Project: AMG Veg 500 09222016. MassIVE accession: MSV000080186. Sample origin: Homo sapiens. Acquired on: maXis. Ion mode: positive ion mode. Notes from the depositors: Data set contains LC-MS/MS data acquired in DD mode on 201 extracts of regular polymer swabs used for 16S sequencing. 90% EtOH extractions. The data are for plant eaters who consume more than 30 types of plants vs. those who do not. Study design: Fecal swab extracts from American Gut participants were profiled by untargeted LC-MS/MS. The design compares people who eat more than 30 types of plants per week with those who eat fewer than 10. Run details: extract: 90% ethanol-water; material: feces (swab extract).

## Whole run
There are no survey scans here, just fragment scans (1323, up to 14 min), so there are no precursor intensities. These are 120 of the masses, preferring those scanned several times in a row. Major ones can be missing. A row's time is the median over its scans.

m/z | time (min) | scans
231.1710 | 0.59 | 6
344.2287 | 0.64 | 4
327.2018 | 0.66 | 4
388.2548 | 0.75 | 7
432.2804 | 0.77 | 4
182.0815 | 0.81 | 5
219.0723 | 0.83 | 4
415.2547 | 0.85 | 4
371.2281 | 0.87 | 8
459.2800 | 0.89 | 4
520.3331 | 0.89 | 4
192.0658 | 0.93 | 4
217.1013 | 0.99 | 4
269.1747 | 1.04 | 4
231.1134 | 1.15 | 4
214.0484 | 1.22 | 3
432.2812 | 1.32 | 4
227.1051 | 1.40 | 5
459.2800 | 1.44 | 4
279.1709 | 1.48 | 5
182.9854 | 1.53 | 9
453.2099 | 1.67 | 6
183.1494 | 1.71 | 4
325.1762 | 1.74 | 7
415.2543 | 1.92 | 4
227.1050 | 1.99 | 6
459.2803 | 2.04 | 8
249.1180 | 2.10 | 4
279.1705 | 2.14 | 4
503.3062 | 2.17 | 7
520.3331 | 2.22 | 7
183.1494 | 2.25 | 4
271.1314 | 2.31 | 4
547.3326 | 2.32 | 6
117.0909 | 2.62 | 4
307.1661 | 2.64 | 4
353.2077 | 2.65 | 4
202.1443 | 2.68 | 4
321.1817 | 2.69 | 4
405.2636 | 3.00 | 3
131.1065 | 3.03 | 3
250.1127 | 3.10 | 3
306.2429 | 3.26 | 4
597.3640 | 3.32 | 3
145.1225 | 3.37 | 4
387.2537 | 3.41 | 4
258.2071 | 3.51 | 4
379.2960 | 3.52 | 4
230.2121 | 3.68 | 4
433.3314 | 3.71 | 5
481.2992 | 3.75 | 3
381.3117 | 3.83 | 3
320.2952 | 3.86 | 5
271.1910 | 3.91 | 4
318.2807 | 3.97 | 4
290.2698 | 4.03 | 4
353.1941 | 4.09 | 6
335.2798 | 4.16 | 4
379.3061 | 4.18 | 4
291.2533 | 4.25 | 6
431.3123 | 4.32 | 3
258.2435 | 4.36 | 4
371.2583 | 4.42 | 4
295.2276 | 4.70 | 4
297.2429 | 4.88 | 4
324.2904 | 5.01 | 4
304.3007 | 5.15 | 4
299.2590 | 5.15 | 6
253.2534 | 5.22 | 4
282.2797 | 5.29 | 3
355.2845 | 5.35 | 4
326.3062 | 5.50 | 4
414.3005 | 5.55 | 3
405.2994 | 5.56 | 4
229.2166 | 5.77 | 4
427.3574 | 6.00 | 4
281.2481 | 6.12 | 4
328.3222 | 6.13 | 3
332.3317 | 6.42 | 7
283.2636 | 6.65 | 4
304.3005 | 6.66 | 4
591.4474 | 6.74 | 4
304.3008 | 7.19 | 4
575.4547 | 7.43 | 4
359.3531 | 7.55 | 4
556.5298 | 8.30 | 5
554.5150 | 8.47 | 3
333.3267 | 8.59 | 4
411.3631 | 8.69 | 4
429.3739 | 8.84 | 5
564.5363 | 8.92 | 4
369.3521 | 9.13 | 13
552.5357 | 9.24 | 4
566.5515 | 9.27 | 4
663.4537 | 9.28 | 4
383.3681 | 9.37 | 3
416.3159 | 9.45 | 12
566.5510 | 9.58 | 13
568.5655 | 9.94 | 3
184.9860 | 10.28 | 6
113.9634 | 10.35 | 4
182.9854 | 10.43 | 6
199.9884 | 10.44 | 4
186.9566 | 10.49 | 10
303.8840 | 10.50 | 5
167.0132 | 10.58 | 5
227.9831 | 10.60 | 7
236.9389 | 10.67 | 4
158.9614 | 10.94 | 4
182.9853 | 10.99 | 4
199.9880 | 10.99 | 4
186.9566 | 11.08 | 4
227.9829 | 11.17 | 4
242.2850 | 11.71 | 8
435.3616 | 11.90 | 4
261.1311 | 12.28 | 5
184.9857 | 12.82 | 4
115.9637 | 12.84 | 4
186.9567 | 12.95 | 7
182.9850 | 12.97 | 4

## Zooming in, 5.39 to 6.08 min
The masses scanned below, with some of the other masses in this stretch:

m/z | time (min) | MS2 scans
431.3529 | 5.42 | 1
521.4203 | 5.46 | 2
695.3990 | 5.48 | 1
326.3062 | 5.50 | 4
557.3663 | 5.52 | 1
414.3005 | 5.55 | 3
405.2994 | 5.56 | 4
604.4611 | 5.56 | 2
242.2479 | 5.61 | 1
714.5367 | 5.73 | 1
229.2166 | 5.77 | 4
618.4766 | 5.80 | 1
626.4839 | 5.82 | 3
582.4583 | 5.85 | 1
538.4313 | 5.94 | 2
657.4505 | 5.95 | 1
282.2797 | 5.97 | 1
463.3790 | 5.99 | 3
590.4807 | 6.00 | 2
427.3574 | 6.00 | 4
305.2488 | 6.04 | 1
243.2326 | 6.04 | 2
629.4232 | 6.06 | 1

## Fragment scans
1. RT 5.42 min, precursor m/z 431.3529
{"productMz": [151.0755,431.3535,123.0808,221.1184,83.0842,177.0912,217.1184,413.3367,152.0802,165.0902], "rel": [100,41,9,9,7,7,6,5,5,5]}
Tentative formulas, best first: C28H47O3+, score 0.72. Under C28H47O3+: peaks explained: 177.0912 C11H13O2+, 165.0902 C10H13O2+, 151.0755 C9H11O2+, 123.0808 C8H11O+. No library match.

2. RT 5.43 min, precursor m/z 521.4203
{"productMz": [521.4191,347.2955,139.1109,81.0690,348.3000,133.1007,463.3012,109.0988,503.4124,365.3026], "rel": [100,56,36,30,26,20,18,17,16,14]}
Ion formula probably C32H57O5+.

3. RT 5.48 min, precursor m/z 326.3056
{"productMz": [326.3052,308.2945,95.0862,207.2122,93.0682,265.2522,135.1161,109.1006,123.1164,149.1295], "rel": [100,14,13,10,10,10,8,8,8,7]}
Ion formula C20H40NO2+; adduct and structure open.

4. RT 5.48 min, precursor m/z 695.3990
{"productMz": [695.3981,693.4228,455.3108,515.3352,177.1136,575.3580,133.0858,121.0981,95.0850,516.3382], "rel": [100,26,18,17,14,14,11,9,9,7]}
Neutral losses: C6H12O6 to 515.3352. Small ions: 133.0858 C6H13O3+, 95.0850 C7H11+. No confident formula. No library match.

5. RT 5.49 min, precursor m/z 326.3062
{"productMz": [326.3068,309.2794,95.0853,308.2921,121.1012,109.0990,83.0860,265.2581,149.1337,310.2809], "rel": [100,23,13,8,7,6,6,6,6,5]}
Ion formula C20H40NO2+; adduct and structure open.

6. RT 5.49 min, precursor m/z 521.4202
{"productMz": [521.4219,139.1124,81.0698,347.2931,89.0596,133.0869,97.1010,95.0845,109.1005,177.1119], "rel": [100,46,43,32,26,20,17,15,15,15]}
Ion formula probably C32H57O5+. Confidence 0.71.
Peaks:
  81.0698: C6H9+
  95.0845: C7H11+
  97.1010: C7H13+
  109.1005: C8H13+
  139.1124: C9H15O+
  347.2931: C23H39O2+ loss of C9H18O3
  521.4219: C32H57O5+ (precursor)

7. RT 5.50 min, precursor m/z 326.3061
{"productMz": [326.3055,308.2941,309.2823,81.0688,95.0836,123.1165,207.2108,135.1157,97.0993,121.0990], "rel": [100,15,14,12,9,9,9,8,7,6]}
A weak lead: NAE 18:1, C20H39NO2, [M+H]+.

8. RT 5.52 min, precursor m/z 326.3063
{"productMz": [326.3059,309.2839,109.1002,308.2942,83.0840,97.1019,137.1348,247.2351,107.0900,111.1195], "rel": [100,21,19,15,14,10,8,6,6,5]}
Ion formula C20H40NO2+; adduct and structure open.

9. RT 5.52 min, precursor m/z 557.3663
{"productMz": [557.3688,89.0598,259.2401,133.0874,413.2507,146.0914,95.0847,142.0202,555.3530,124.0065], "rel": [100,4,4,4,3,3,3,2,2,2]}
Ion formula probably C28H54NaO9+.

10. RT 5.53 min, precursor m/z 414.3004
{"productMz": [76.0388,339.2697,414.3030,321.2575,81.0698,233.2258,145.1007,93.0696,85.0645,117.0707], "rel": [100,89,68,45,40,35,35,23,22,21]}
Small ions: 145.1007 C11H13+, 93.0696 C7H9+, 85.0645 C5H9O+, 81.0698 C6H9+, 76.0388 C2H6NO2+. No confident formula. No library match.

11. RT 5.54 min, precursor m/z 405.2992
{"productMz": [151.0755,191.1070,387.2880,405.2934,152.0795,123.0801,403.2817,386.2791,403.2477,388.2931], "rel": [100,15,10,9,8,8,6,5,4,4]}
Tentatively 11'-Carboxy-gamma-chromanol, Cc1c(O)cc2c(c1C)OC(C)(CCCC(C)CCCC(C)CCC(=O)O)CC2 or a related isomer (C25H40O4, [M+H]+). Confidence 0.68.
Peaks:
  123.0801: C8H11O+
  151.0755: C9H11O2+
  191.1070: C12H15O2+
  387.2880: C25H39O3+ loss of H2O

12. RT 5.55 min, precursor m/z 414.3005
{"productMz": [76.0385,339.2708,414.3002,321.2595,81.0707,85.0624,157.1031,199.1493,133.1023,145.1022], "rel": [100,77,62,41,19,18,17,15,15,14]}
Small ions: 76.0385 C2H6NO2+. No confident formula. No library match.

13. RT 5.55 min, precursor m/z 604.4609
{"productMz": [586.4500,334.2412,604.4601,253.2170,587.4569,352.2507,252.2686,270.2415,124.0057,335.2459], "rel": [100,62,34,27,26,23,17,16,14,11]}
Ion C33H66NO6S+, likely [M+H]+ of C33H65NO6S; structure open. Confidence 0.79. Likely class: Fatty Acyls.
Peaks:
  124.0057: C2H6NO3S+
  252.2686: C17H34N+
  253.2170: C16H29O2+
  270.2415: C16H32NO2+
  334.2412: C17H36NO3S+
  352.2507: C17H38NO4S+
  586.4500: C33H64NO5S+ loss of H2O
  604.4601: C33H66NO6S+ (precursor)

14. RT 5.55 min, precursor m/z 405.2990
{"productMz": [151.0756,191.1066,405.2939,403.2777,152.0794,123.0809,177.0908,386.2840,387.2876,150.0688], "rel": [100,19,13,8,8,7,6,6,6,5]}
Tentatively 11'-Carboxy-gamma-chromanol, Cc1c(O)cc2c(c1C)OC(C)(CCCC(C)CCCC(C)CCC(=O)O)CC2 or a related isomer (C25H40O4, [M+H]+). Confidence 0.68.
Peaks:
  123.0809: C8H11O+
  151.0756: C9H11O2+
  177.0908: C11H13O2+
  191.1066: C12H15O2+
  387.2876: C25H39O3+ loss of H2O

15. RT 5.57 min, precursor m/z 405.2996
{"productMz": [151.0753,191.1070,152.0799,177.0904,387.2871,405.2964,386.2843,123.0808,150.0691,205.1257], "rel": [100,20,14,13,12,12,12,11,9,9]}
Tentatively 11'-Carboxy-gamma-chromanol, Cc1c(O)cc2c(c1C)OC(C)(CCCC(C)CCCC(C)CCC(=O)O)CC2 or a related isomer (C25H40O4, [M+H]+). Confidence 0.67.
Peaks:
  123.0808: C8H11O+
  151.0753: C9H11O2+
  177.0904: C11H13O2+
  191.1070: C12H15O2+
  405.2964: C25H41O4+ (precursor)

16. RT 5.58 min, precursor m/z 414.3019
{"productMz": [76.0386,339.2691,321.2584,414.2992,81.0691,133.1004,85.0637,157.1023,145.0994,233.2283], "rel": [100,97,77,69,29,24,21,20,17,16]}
Ion formula C26H40NO3+; adduct and structure open. Confidence 1.00. Likely class: Steroids and steroid derivatives.
Possible structures (probability):
  CC(CCC(=O)NCC(=O)O)C1CCC2C3CC=C4CC(O)CCC4(C)C3CCC12C as [M+H-H2O]+ (0.17)
  Glycohyodeoxycholic acid, CC(CCC(=O)NCC(=O)O)C1CCC2C3CC(O)C4CC(O)CCC4(C)C3CCC12C as [M+H-2H2O]+ (0.09)
  Glycoursodeoxycholic acid, CC(CCC(=O)NCC(=O)O)C1CCC2C3C(O)CC4CC(O)CCC4(C)C3CCC12C as [M+H-2H2O]+ (0.06)
  glycodeoxycholic acid, CC(CCC(=O)NCC(=O)O)C1CCC2C3CCC4CC(O)CCC4(C)C3CC(O)C12C as [M+H-2H2O]+ (0.04)
  something else (0.64)
Peaks:
  76.0386: C2H6NO2+
  81.0691: C6H9+
  133.1004: C10H13+
  321.2584: C24H33+ loss of C2H7NO3
  339.2691: C24H35O+ loss of C2H5NO2
  414.2992: C26H40NO3+ (precursor)

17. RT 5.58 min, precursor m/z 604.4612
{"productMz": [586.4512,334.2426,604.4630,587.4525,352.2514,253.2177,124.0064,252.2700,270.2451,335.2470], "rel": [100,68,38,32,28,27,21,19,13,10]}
Neutral losses: H2O to 586.4512. No confident formula. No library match.

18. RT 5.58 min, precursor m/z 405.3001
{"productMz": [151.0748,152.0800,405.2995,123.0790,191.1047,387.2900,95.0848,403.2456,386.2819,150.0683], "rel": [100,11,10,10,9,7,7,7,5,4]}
Tentatively 11'-Carboxy-gamma-chromanol, Cc1c(O)cc2c(c1C)OC(C)(CCCC(C)CCCC(C)CCC(=O)O)CC2 or a related isomer (C25H40O4, [M+H]+). This scan alone may not settle the call. Confidence 0.62.
Peaks:
  95.0848: C7H11+
  151.0748: C9H11O2+
  387.2900: C25H39O3+ loss of H2O
  405.2995: C25H41O4+ (precursor)

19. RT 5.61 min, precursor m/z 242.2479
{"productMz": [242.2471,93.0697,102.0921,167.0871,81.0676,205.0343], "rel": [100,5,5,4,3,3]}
Ion formula probably C15H32NO+.

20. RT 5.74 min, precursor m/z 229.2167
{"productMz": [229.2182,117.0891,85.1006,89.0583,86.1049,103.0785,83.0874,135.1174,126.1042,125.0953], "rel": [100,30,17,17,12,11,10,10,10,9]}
Small ions: 85.1006 C6H13+. No confident formula. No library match.

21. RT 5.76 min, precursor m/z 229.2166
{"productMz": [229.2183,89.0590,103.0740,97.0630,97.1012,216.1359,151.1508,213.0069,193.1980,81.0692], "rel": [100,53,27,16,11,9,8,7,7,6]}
Small ions: 97.1012 C7H13+, 89.0590 C4H9O2+. No confident formula. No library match.

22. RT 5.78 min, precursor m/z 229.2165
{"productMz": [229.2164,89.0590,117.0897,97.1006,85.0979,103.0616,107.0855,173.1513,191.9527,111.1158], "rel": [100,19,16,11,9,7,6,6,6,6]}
Ion formula C14H29O2+; adduct and structure open.

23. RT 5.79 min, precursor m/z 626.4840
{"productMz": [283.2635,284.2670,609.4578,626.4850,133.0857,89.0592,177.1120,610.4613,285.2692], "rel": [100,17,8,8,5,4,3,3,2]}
Tentatively CCCCCCCCCCCCCCCC(=O)OCCOCCOCCOCCOCCOCCOCCOCCO or a related isomer (C32H64O10, [M+NH4]+). Confidence 0.69. Likely class: Fatty Acyls.
Peaks:
  89.0592: C4H9O2+
  133.0857: C6H13O3+
  283.2635: C18H35O2+
  609.4578: C32H65O10+ loss of NH3
  626.4850: C32H68NO10+ (precursor)

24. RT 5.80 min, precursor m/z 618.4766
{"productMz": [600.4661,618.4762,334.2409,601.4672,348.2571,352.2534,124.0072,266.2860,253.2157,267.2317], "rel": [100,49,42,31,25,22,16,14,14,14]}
Neutral losses: H2O to 600.4661. No confident formula. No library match.

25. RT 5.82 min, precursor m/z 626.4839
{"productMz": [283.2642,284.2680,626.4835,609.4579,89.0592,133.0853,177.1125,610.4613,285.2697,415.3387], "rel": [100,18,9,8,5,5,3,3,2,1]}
Tentatively CCCCCCCCCCCCCCCC(=O)OCCOCCOCCOCCOCCOCCOCCOCCO or a related isomer (C32H64O10, [M+NH4]+). Confidence 0.69. Likely class: Fatty Acyls.
Peaks:
  89.0592: C4H9O2+
  133.0853: C6H13O3+
  283.2642: C18H35O2+
  609.4579: C32H65O10+ loss of NH3
  626.4835: C32H68NO10+ (precursor)

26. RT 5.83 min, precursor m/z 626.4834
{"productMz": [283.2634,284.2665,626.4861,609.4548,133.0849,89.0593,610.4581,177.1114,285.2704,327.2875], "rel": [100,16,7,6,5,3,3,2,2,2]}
Tentatively CCCCCCCCCCCCCCCC(=O)OCCOCCOCCOCCOCCOCCOCCOCCO or a related isomer (C32H64O10, [M+NH4]+). Confidence 0.69. Likely class: Fatty Acyls.
Peaks:
  133.0849: C6H13O3+
  283.2634: C18H35O2+
  609.4548: C32H65O10+ loss of NH3
  626.4861: C32H68NO10+ (precursor)

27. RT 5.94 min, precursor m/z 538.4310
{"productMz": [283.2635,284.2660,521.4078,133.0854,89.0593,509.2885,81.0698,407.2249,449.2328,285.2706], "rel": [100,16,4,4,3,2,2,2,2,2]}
Tentative formulas, best first: C28H60NO8+, score 0.77. If right, neutral C28H56O8, [M+NH4]+. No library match.

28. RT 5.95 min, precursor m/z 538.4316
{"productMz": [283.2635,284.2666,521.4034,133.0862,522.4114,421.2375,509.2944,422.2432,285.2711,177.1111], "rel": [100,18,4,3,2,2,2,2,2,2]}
Likely CCCCCCCCCCCCCCCC(=O)OCCOCCOCCOCCOCCOCCO or a close isomer (C28H56O8, [M+NH4]+). Confidence 0.72.
Peaks:
  283.2635: C18H35O2+

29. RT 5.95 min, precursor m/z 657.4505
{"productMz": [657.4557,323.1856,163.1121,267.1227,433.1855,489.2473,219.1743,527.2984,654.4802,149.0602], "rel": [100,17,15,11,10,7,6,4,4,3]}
Small ions: 163.1121 C11H15O+. No confident formula. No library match.

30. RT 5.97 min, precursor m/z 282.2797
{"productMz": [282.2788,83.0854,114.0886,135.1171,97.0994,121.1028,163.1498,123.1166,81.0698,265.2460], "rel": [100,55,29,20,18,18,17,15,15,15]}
Ion formula C18H36NO+; adduct and structure open. Possibly formed in the source.

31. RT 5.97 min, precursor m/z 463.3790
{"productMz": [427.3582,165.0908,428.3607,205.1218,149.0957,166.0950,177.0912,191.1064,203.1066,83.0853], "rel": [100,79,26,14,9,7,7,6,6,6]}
Tentatively Cc1c(C)c2c(c(C)c1O)CCC(C)(CCCC(C)CCCC(C)(O)CCCC(C)(C)O)O2 or a related isomer (C29H50O4, [M+H]+). Confidence 0.51. Likely class: Prenol lipids.
Possible structures for C29H50O4 [M+H]+ (probability):
  Cc1c(C)c2c(c(C)c1O)CCC(C)(CCCC(C)CCCC(C)(O)CCCC(C)(C)O)O2 (0.29)
  CC1=C(C)C(=O)C(CCC(C)(O)CCCC(C)CCCC(C)CCCC(C)(C)O)=C(C)C1=O (0.10)
  Cc1c(C)c2c(c(C)c1O)CCC(C)(CCCC(C)CC(O)CC(C)CCCC(C)(C)O)O2 (0.09)
  Cc1c(C)c2c(c(C)c1O)CC(O)C(C)(CCCC(C)CCCC(C)CCCC(C)CO)O2 (in silico) (0.04)
  something else (0.48)
Peaks:
  83.0853: C6H11+
  149.0957: C10H13O+
  165.0908: C10H13O2+
  177.0912: C11H13O2+
  191.1064: C12H15O2+
  203.1066: C13H15O2+
  205.1218: C13H17O2+
  427.3582: C29H47O2+ loss of 2 H2O

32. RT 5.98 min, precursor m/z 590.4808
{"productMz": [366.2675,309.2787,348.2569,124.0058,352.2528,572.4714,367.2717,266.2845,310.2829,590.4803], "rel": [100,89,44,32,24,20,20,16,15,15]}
Ion C33H68NO5S+, likely [M+H]+ of C33H67NO5S; structure open. Confidence 0.93. Likely class: Fatty Acyls.
Possible structures for C33H67NO5S [M+H]+ (probability):
  CC(C)CCCCCCCCCCCCC(O)C(CS(=O)(=O)O)NC(=O)CCCCCCCCCCCC(C)C (0.06)
  3-hydroxy-2-(pentadecanoylamino)octadecane-1-sulfonic acid, CCCCCCCCCCCCCCCC(O)C(CS(=O)(=O)O)NC(=O)CCCCCCCCCCCCCC (0.04)
  something else (0.90)
Peaks:
  124.0058: C2H6NO3S+
  266.2845: C18H36N+
  309.2787: C20H37O2+
  348.2569: C18H38NO3S+
  352.2528: C17H38NO4S+
  366.2675: C18H40NO4S+
  572.4714: C33H66NO4S+ loss of H2O
  590.4803: C33H68NO5S+ (precursor)

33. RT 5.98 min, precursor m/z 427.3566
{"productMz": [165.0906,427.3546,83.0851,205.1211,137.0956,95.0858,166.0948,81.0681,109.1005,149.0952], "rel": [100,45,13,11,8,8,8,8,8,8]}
Appears at about the same time as scan 31, and together they fit one molecule, C29H50O4, as [M+H]+ there and [M+H-2H2O]+ here. Without that clue: Tentatively CC(C)=CCCC(C)=CCCC(C)CCCC1(C)CCc2c(C)c(O)c(C)c(C)c2O1 or a related isomer (C29H46O2, [M+H]+). Confidence 0.51. Likely class: Prenol lipids.
Possible structures for C29H46O2 [M+H]+ (probability):
  CC(C)=CCCC(C)=CCCC(C)CCCC1(C)CCc2c(C)c(O)c(C)c(C)c2O1 (0.33)
  something else (0.67)
Peaks:
  83.0851: C6H11+
  95.0858: C7H11+
  109.1005: C8H13+
  137.0956: C9H13O+
  149.0952: C10H13O+
  165.0906: C10H13O2+
  427.3546: C29H47O2+ (precursor)

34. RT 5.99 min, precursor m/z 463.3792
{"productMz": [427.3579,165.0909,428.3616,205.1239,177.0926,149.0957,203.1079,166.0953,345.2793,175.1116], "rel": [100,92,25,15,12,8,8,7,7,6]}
Tentatively Cc1c(C)c2c(c(C)c1O)CCC(C)(CCCC(C)CCCC(C)(O)CCCC(C)(C)O)O2 or a related isomer (C29H50O4, [M+H]+). Confidence 0.51. Likely class: Prenol lipids.
Possible structures for C29H50O4 [M+H]+ (probability):
  Cc1c(C)c2c(c(C)c1O)CCC(C)(CCCC(C)CCCC(C)(O)CCCC(C)(C)O)O2 (0.29)
  CC1=C(C)C(=O)C(CCC(C)(O)CCCC(C)CCCC(C)CCCC(C)(C)O)=C(C)C1=O (0.10)
  Cc1c(C)c2c(c(C)c1O)CCC(C)(CCCC(C)CC(O)CC(C)CCCC(C)(C)O)O2 (0.09)
  Cc1c(C)c2c(c(C)c1O)CC(O)C(C)(CCCC(C)CCCC(C)CCCC(C)CO)O2 (in silico) (0.04)
  something else (0.48)
Peaks:
  149.0957: C10H13O+
  165.0909: C10H13O2+
  175.1116: C12H15O+
  345.2793: C23H37O2+ loss of C6H14O2
  427.3579: C29H47O2+ loss of 2 H2O

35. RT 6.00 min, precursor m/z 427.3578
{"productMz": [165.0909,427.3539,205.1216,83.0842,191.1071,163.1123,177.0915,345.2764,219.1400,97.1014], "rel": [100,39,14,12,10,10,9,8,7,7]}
Comes out with scan 31, and the two masses fit one molecule, C29H50O4, as [M+H]+ there and [M+H-2H2O]+ here. The ion is then C29H47O2+.
Possible structures for C29H46O2 [M+H]+ (probability):
  CC(C)=CCCC(C)=CCCC(C)CCCC1(C)CCc2c(C)c(O)c(C)c(C)c2O1 (0.39)
  C=CC(C(C)CCC=C(C)CCCC(C)C)C1(C)CCc2c(C)c(O)c(C)c(C)c2O1 (0.08)
  Cc1c(C)c2c(c(C)c1O)CCC(C)(CCCC(C)CC=CC(C)C=CCC(C)C)O2 (0.07)
  something else (0.46)
Peaks:
  97.1014: C7H13+
  163.1123: C11H15O+
  165.0909: C10H13O2+
  177.0915: C11H13O2+
  191.1071: C12H15O2+
  205.1216: C13H17O2+
  427.3539: C29H47O2+ (precursor)

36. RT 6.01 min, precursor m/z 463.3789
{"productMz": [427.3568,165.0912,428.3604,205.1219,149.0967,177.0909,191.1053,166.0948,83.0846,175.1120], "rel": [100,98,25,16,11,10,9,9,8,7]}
Tentatively Cc1c(C)c2c(c(C)c1O)CCC(C)(CCCC(C)CCCC(C)(O)CCCC(C)(C)O)O2 or a related isomer (C29H50O4, [M+H]+). Confidence 0.51. Likely class: Prenol lipids.
Possible structures for C29H50O4 [M+H]+ (probability):
  Cc1c(C)c2c(c(C)c1O)CCC(C)(CCCC(C)CCCC(C)(O)CCCC(C)(C)O)O2 (0.29)
  CC1=C(C)C(=O)C(CCC(C)(O)CCCC(C)CCCC(C)CCCC(C)(C)O)=C(C)C1=O (0.10)
  Cc1c(C)c2c(c(C)c1O)CCC(C)(CCCC(C)CC(O)CC(C)CCCC(C)(C)O)O2 (0.09)
  Cc1c(C)c2c(c(C)c1O)CC(O)C(C)(CCCC(C)CCCC(C)CCCC(C)CO)O2 (in silico) (0.04)
  something else (0.48)
Peaks:
  83.0846: C6H11+
  149.0967: C10H13O+
  165.0912: C10H13O2+
  175.1120: C12H15O+
  177.0909: C11H13O2+
  205.1219: C13H17O2+
  427.3568: C29H47O2+ loss of 2 H2O

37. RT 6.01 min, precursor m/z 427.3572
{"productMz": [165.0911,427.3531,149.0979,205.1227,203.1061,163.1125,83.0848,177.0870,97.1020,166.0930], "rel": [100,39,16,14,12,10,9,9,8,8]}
Elutes with scan 31, and together they fit one molecule, C29H50O4, as [M+H]+ there and [M+H-2H2O]+ here. That would make the ion C29H47O2+.
Possible structures for C29H46O2 [M+H]+ (probability):
  CC(C)=CCCC(C)=CCCC(C)CCCC1(C)CCc2c(C)c(O)c(C)c(C)c2O1 (0.48)
  something else (0.52)
Peaks:
  83.0848: C6H11+
  97.1020: C7H13+
  163.1125: C11H15O+
  165.0911: C10H13O2+
  203.1061: C13H15O2+
  205.1227: C13H17O2+
  427.3531: C29H47O2+ (precursor)

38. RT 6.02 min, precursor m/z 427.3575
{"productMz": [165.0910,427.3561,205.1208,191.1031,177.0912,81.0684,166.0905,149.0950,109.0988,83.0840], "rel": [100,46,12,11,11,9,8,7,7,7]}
Comes out with scan 31, and together they fit one molecule, C29H50O4, as [M+H]+ there and [M+H-2H2O]+ here. That would make the ion C29H47O2+.
Possible structures for C29H46O2 [M+H]+ (probability):
  CC(C)=CCCC(C)=CCCC(C)CCCC1(C)CCc2c(C)c(O)c(C)c(C)c2O1 (0.35)
  C=CC(C(C)CCC=C(C)CCCC(C)C)C1(C)CCc2c(C)c(O)c(C)c(C)c2O1 (0.07)
  Cc1c(C)c2c(c(C)c1O)CCC(C)(CCCC(C)CC=CC(C)C=CCC(C)C)O2 (0.07)
  something else (0.51)
Peaks:
  149.0950: C10H13O+
  165.0910: C10H13O2+
  177.0912: C11H13O2+
  427.3561: C29H47O2+ (precursor)

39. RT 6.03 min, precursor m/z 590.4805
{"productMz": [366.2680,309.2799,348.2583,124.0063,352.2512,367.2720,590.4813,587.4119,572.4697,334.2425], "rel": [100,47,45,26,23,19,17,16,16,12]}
Ion C33H68NO5S+, likely [M+H]+ of C33H67NO5S; structure open. Confidence 0.93.
Possible structures for C33H67NO5S [M+H]+ (probability):
  2-(hexadecanoylamino)-3-hydroxyheptadecane-1-sulfonic acid, CCCCCCCCCCCCCCCC(=O)NC(CS(=O)(=O)O)C(O)CCCCCCCCCCCCCC (0.18)
  something else (0.82)
Peaks:
  124.0063: C2H6NO3S+
  309.2799: C20H37O2+
  352.2512: C17H38NO4S+
  366.2680: C18H40NO4S+
  572.4697: C33H66NO4S+ loss of H2O
  590.4813: C33H68NO5S+ (precursor)

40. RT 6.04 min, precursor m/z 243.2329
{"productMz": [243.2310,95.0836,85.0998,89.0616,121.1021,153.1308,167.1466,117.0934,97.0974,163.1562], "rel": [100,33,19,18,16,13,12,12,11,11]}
Ion formula probably C15H31O2+. This scan alone may not settle the call.

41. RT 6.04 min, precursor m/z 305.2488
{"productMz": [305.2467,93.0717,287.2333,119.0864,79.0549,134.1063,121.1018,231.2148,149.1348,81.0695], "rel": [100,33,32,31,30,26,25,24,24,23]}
Ion formula probably C20H33O2+.

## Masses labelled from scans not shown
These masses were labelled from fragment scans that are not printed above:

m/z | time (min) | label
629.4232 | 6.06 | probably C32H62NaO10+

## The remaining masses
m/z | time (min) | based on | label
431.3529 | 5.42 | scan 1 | unlabelled
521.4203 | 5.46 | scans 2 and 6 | tentatively C32H57O5+
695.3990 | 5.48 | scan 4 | unlabelled
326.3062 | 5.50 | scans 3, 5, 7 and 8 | tentatively NAE 18:1, C20H39NO2 [M+H]+
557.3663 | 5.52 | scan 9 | tentatively C28H54NaO9+
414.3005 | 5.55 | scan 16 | C26H40NO3+
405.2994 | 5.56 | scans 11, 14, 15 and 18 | tentatively 11'-Carboxy-gamma-chromanol or an isomer, C25H40O4 [M+H]+
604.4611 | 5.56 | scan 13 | probably C33H65NO6S [M+H]+
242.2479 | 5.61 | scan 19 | tentatively C15H32NO+
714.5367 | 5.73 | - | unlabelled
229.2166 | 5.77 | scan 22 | probably C14H29O2+
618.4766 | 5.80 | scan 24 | unlabelled
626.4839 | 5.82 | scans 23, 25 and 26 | tentatively CCCCCCCCCCCCCCCC(=O)OCCOCCOCCOCCOCCOCCOCCOCCO or an isomer, C32H64O10 [M+NH4]+, usually a lab contaminant
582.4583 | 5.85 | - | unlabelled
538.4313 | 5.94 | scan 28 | likely CCCCCCCCCCCCCCCC(=O)OCCOCCOCCOCCOCCOCCO or an isomer, C28H56O8 [M+NH4]+, usually a lab contaminant
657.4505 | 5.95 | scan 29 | unlabelled
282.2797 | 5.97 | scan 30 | probably C18H36NO+
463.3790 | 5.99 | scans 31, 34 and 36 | tentatively Cc1c(C)c2c(c(C)c1O)CCC(C)(CCCC(C)CCCC(C)(O)CCCC(C)(C)O)O2 or an isomer, C29H50O4 [M+H]+
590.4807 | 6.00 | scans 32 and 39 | probably C33H67NO5S [M+H]+
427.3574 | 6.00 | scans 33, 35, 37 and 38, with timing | tentatively CC(C)=CCCC(C)=CCCC(C)CCCC1(C)CCc2c(C)c(O)c(C)c(C)c2O1 or an isomer, C29H46O2 [M+H]+, though it may just be [M+H-2H2O]+ of the molecule that gives 463.3790 (C29H50O4)
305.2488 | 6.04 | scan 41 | tentatively C20H33O2+
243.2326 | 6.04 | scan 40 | tentatively C15H31O2+